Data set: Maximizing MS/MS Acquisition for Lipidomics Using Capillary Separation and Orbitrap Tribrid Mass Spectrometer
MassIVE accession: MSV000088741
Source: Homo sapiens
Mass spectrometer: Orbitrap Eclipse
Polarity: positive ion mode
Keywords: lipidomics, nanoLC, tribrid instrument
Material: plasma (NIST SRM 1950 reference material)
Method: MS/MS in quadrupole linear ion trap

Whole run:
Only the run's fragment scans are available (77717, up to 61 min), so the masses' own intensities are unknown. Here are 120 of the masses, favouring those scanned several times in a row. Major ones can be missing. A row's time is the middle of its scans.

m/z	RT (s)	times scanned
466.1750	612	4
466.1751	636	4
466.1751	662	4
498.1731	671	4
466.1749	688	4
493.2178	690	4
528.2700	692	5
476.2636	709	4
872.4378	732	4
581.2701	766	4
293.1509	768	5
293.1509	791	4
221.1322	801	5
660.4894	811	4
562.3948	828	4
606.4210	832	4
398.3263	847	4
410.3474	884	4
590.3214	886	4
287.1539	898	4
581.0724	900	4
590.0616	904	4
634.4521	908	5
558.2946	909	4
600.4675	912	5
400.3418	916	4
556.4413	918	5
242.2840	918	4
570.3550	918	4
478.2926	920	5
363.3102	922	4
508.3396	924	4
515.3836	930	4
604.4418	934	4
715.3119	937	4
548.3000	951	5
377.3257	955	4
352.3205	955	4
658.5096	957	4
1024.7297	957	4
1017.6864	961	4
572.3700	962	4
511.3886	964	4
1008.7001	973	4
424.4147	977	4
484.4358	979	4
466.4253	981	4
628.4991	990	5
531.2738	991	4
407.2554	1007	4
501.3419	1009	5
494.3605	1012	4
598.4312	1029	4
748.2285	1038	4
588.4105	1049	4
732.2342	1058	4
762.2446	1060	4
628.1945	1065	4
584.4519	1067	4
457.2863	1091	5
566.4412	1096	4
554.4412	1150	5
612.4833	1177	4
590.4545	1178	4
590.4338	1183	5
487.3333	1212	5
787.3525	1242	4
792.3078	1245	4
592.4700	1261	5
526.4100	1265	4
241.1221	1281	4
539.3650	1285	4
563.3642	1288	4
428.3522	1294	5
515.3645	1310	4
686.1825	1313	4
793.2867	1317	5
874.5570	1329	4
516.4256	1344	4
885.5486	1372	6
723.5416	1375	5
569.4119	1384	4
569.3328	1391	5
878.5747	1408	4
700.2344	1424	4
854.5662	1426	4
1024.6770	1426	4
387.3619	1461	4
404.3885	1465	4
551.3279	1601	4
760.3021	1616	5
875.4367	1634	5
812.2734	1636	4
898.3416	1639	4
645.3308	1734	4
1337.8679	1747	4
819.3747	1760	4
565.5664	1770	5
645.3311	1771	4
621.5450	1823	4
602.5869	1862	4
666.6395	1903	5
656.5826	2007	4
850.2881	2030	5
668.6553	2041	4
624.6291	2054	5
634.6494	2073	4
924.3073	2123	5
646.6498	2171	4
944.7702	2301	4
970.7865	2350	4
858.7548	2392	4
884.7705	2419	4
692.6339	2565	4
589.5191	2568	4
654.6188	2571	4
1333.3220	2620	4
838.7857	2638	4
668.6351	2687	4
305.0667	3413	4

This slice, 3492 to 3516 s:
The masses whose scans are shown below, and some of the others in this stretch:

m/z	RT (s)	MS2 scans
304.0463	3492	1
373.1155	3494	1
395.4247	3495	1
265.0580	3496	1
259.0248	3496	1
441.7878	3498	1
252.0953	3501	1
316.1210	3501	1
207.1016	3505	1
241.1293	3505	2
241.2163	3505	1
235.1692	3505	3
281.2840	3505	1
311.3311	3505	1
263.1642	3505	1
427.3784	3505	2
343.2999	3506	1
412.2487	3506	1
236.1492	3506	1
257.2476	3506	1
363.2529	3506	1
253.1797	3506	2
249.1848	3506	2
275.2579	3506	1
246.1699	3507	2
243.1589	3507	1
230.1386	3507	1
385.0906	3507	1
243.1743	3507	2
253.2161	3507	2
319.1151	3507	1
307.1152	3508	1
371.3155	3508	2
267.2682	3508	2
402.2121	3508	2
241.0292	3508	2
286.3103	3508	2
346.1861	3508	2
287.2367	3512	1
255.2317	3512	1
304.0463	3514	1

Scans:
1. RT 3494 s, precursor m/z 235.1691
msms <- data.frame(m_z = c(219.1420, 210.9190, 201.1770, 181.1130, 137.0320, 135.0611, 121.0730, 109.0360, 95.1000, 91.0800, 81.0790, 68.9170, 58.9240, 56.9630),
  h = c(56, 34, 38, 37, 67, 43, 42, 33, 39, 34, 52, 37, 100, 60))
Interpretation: Best ion formula, uncertain: C15H23O2+. Some main peaks are unassigned, so the spectrum may be mixed.

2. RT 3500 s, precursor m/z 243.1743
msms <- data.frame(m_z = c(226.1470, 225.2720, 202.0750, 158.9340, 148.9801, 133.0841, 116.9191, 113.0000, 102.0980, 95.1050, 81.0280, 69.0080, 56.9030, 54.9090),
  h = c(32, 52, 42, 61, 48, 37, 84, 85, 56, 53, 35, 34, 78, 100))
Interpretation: Mass differences fit NH3 to 226.1470.

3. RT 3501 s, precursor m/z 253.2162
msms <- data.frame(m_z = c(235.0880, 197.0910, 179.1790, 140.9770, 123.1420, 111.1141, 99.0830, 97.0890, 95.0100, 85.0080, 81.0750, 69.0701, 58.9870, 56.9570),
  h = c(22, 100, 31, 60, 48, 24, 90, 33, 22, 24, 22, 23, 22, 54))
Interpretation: Best ion formula, uncertain: C16H29O2+. Some main peaks are unassigned, so the spectrum may be mixed.

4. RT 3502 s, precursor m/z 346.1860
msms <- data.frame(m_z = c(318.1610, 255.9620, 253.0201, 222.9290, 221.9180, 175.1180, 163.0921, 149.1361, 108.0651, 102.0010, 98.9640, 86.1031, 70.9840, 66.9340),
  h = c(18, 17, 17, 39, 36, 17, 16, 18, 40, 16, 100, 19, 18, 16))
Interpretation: Unknown.

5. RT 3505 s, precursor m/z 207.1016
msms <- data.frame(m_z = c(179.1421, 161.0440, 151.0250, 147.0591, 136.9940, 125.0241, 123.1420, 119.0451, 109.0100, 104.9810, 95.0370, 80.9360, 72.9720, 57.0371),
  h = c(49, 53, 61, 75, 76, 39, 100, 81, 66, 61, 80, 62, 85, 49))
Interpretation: Best ion formula, uncertain: C12H15O3+. Some main peaks are unassigned, so the spectrum may be mixed.

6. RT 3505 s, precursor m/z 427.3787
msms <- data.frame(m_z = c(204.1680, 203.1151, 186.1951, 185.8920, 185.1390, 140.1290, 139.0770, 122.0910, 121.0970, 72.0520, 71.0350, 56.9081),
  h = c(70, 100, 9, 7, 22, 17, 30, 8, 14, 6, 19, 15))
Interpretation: Composition C26H51O4+; not identified further. This scan alone may not settle the call. Some main peaks are unassigned, so the spectrum may be mixed.

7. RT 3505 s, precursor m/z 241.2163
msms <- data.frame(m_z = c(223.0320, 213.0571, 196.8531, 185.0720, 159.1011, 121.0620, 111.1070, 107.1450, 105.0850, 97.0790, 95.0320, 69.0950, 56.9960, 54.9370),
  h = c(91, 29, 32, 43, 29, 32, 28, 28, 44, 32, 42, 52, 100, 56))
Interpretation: Best ion formula, uncertain: C15H29O2+. Some main peaks are unassigned, so the spectrum may be mixed.

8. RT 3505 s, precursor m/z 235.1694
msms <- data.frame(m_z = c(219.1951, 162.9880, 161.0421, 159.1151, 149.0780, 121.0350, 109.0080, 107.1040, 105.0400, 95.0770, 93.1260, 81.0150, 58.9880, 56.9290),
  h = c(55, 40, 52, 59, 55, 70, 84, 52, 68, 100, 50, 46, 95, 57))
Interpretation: Best ion formula, uncertain: C15H23O2+. Some main peaks are unassigned, so the spectrum may be mixed.

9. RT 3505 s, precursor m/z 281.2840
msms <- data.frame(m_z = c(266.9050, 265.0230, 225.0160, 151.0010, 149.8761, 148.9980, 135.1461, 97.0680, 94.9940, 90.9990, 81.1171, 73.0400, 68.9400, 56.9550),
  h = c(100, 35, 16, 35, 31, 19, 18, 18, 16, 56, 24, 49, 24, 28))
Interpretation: Unknown.

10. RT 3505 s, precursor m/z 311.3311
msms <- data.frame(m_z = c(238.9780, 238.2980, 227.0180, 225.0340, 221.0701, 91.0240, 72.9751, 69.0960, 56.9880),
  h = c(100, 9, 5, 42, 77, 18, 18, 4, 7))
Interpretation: Reads as siloxane background ion. This scan alone may not settle the call.

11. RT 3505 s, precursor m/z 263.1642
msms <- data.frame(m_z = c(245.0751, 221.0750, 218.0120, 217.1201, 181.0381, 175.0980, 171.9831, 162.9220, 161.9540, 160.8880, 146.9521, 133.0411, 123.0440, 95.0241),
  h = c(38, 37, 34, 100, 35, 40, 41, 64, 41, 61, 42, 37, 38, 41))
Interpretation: No annotation.

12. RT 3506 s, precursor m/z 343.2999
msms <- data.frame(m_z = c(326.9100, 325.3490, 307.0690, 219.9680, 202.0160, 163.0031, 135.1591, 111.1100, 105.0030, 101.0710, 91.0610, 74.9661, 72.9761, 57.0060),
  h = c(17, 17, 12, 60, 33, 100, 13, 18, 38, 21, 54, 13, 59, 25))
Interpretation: Unknown.

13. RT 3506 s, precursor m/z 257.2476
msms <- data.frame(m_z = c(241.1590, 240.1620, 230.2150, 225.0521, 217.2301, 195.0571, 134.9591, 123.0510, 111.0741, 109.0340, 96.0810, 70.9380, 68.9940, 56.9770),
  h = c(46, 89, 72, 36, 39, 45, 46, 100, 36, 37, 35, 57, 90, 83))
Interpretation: Not annotated.

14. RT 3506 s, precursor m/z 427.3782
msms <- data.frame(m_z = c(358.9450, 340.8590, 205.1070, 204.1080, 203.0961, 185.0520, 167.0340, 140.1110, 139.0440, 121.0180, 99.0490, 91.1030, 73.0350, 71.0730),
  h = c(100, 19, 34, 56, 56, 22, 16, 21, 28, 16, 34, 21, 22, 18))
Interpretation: Composition C26H51O4+; not identified further. This scan alone may not settle the call. Some main peaks are unassigned, so the spectrum may be mixed.

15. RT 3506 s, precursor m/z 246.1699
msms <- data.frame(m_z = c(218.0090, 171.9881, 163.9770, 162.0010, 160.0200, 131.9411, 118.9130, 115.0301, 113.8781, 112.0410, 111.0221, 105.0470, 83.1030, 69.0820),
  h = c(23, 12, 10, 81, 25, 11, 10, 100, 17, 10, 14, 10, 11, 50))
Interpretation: Best ion formula, uncertain: C12H24NO4+. Some main peaks are unassigned, so the spectrum may be mixed.

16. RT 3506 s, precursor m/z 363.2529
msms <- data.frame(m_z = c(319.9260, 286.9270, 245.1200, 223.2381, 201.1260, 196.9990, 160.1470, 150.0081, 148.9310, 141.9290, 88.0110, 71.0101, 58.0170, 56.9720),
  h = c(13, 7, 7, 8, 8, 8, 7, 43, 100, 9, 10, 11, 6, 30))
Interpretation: Best ion formula, uncertain: C22H35O4+. Some main peaks are unassigned, so the spectrum may be mixed.

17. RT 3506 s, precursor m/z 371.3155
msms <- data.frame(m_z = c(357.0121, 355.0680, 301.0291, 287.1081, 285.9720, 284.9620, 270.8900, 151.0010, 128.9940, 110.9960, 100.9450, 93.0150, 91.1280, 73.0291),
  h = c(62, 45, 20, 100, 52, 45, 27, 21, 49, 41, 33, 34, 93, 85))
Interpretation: Best ion formula, uncertain: C22H43O4+. Some main peaks are unassigned, so the spectrum may be mixed.

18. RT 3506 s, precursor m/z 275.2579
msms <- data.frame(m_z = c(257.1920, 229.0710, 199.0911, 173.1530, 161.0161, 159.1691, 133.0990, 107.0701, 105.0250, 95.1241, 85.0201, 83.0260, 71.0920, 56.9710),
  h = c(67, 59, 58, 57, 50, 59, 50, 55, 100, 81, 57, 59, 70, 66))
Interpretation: No annotation.

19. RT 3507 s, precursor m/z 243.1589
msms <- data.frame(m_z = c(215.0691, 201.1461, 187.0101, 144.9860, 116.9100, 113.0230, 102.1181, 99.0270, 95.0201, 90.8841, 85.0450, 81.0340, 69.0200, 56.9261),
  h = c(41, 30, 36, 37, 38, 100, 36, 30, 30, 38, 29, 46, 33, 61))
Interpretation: Best ion formula, uncertain: C13H23O4+. Some main peaks are unassigned, so the spectrum may be mixed.

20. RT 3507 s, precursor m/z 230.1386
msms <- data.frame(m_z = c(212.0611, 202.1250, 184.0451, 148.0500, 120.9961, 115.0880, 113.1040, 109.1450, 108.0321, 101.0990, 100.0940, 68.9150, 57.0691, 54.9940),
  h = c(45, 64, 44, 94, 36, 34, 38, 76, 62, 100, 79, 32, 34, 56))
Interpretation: Best ion formula, uncertain: C11H20NO4+. This scan alone may not settle the call. Some main peaks are unassigned, so the spectrum may be mixed.

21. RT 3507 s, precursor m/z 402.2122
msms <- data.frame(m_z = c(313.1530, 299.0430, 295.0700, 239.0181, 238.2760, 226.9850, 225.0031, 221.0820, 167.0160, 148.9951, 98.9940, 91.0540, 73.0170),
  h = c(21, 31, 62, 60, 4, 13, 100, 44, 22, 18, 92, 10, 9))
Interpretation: Reads as siloxane background ion. This scan alone may not settle the call.

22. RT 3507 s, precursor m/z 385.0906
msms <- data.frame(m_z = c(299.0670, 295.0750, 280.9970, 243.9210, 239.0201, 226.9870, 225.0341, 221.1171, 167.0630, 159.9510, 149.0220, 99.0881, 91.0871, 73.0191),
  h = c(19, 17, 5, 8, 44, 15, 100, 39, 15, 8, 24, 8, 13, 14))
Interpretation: Reads as siloxane background ion. This scan alone may not settle the call.

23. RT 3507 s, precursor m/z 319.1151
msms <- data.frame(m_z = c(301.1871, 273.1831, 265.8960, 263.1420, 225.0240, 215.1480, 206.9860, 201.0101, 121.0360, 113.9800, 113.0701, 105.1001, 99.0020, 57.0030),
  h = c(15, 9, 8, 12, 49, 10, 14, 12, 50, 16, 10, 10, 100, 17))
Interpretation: Best ion formula, uncertain: C15H20NaO6+. This ion alone may not settle the call. Some main peaks are unassigned, so the spectrum may be mixed.

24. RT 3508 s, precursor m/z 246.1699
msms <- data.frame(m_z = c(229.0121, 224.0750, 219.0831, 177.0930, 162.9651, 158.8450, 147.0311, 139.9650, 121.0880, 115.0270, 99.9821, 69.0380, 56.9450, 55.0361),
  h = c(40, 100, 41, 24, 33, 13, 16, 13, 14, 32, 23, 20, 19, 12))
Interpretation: Best ion formula, uncertain: C12H24NO4+. Some main peaks are unassigned, so the spectrum may be mixed.

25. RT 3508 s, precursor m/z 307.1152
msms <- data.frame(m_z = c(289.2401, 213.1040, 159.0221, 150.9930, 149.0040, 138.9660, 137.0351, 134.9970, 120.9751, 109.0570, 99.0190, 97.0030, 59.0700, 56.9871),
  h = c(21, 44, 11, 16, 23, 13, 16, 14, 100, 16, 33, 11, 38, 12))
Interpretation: Best ion formula, uncertain: C14H20NaO6+. This ion alone may not settle the call. Some main peaks are unassigned, so the spectrum may be mixed.

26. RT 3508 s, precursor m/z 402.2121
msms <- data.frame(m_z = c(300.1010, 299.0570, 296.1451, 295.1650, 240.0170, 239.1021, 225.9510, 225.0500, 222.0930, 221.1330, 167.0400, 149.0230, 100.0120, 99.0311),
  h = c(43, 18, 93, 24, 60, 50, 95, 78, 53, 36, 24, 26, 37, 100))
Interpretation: Best ion formula, uncertain: C19H32NO8+.

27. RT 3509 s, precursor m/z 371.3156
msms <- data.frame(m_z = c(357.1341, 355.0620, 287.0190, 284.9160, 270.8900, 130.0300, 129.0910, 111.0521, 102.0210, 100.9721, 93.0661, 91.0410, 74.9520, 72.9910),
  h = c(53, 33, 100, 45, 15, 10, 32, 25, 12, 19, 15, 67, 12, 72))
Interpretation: Best ion formula, uncertain: C22H43O4+. Some main peaks are unassigned, so the spectrum may be mixed.

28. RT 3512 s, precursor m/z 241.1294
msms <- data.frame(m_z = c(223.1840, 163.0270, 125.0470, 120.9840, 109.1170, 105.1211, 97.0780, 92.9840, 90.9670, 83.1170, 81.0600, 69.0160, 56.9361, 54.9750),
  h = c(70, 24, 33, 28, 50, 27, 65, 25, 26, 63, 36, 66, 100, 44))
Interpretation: No confident match or formula.

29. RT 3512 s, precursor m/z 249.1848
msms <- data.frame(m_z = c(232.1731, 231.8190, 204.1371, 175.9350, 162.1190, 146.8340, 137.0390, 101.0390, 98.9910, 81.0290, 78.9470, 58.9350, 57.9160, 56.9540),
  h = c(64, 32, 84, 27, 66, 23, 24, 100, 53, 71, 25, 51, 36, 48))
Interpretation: Best ion formula, uncertain: C16H25O2+. Some main peaks are unassigned, so the spectrum may be mixed.

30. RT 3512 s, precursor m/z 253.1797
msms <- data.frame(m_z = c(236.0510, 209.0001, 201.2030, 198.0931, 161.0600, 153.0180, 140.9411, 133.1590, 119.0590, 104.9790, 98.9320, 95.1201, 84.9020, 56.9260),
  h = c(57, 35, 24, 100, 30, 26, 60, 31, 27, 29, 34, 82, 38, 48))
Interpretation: Best ion formula, uncertain: C15H25O3+. Some main peaks are unassigned, so the spectrum may be mixed.

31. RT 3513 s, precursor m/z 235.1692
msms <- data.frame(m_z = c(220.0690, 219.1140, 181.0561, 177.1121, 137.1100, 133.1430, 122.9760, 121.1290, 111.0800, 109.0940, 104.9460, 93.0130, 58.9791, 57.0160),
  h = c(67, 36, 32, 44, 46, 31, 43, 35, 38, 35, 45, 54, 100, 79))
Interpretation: Best ion formula, uncertain: C15H23O2+. Some main peaks are unassigned, so the spectrum may be mixed.

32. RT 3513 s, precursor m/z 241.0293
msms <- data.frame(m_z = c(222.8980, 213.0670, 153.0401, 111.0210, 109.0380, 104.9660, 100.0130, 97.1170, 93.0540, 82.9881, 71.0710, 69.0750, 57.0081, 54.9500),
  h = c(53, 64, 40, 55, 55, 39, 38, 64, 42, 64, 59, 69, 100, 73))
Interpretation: Best ion formula, uncertain: C12H10NaO2S+. This ion alone may not settle the call. Some main peaks are unassigned, so the spectrum may be mixed.

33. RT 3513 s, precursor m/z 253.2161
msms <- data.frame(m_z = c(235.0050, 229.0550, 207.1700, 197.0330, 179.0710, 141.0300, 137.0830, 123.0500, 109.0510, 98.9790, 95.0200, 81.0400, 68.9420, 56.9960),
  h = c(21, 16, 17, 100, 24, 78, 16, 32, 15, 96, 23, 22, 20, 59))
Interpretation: Not annotated.

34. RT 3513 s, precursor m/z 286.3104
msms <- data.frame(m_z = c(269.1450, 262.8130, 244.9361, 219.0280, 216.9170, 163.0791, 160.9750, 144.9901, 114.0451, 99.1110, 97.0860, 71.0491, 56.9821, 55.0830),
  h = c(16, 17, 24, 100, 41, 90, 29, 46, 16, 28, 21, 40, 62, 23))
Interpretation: Best ion formula, uncertain: C18H40NO+. Some main peaks are unassigned, so the spectrum may be mixed.

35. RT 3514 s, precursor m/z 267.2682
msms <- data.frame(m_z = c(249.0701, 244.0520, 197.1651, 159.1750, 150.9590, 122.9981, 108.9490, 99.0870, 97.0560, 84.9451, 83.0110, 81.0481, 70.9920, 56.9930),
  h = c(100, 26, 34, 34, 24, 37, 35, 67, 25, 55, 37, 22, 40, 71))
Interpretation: Best ion formula, uncertain: C18H35O+. Some main peaks are unassigned, so the spectrum may be mixed.

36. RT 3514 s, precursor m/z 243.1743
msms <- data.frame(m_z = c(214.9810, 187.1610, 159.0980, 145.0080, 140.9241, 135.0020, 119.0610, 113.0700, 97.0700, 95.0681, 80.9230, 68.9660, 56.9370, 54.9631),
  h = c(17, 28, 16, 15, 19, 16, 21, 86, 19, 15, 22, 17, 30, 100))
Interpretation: Unknown.

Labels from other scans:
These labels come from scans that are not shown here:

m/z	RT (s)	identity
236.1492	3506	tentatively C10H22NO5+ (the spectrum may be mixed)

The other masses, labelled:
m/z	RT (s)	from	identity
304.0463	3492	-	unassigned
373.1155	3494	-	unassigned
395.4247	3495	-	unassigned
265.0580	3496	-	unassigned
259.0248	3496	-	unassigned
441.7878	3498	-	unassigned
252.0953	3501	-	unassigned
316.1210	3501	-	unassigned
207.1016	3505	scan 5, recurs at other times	tentatively C12H15O3+ (the spectrum may be mixed) (perhaps background, or a peak's tail)
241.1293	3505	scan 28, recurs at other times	unassigned (perhaps background, or a peak's tail)
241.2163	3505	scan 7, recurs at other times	tentatively C15H29O2+ (the spectrum may be mixed) (perhaps background, or a peak's tail)
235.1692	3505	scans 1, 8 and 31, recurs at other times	tentatively C15H23O2+ (the spectrum may be mixed) (perhaps background, or a peak's tail)
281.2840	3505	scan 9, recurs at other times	unassigned (perhaps background, or a peak's tail)
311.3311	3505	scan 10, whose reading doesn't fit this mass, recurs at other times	unassigned (perhaps background, or a peak's tail)
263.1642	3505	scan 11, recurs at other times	unassigned (perhaps background, or a peak's tail)
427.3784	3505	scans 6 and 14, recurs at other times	probably C26H51O4+ (the spectrum may be mixed) (perhaps background, or a peak's tail)
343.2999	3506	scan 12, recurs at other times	unassigned (perhaps background, or a peak's tail)
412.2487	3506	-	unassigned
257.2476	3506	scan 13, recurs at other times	unassigned (perhaps background, or a peak's tail)
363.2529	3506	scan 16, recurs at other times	tentatively C22H35O4+ (the spectrum may be mixed) (perhaps background, or a peak's tail)
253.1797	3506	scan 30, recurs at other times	tentatively C15H25O3+ (the spectrum may be mixed) (perhaps background, or a peak's tail)
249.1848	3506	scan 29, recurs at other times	tentatively C16H25O2+ (the spectrum may be mixed) (perhaps background, or a peak's tail)
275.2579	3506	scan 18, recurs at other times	unassigned (perhaps background, or a peak's tail)
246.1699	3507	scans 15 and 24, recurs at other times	tentatively C12H24NO4+ (the spectrum may be mixed) (perhaps background, or a peak's tail)
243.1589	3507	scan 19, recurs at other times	tentatively C13H23O4+ (the spectrum may be mixed) (perhaps background, or a peak's tail)
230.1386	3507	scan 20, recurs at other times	tentatively C11H20NO4+ (the spectrum may be mixed) (perhaps background, or a peak's tail)
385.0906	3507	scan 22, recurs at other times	probably a siloxane background ion (perhaps background, or a peak's tail)
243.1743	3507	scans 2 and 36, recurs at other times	unassigned (perhaps background, or a peak's tail)
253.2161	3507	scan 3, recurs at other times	tentatively C16H29O2+ (the spectrum may be mixed) (perhaps background, or a peak's tail)
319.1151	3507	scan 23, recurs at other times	tentatively C15H20NaO6+ (the spectrum may be mixed) (perhaps background, or a peak's tail)
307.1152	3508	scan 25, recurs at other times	tentatively C14H20NaO6+ (the spectrum may be mixed) (perhaps background, or a peak's tail)
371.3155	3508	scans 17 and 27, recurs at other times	tentatively C22H43O4+ (the spectrum may be mixed) (perhaps background, or a peak's tail)
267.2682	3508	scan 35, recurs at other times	tentatively C18H35O+ (the spectrum may be mixed) (perhaps background, or a peak's tail)
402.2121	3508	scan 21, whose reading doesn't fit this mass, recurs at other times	unassigned (perhaps background, or a peak's tail)
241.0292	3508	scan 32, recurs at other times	tentatively C12H10NaO2S+ (the spectrum may be mixed) (perhaps background, or a peak's tail)
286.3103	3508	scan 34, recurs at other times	tentatively C18H40NO+ (the spectrum may be mixed) (perhaps background, or a peak's tail)
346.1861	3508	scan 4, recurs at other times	unassigned (perhaps background, or a peak's tail)
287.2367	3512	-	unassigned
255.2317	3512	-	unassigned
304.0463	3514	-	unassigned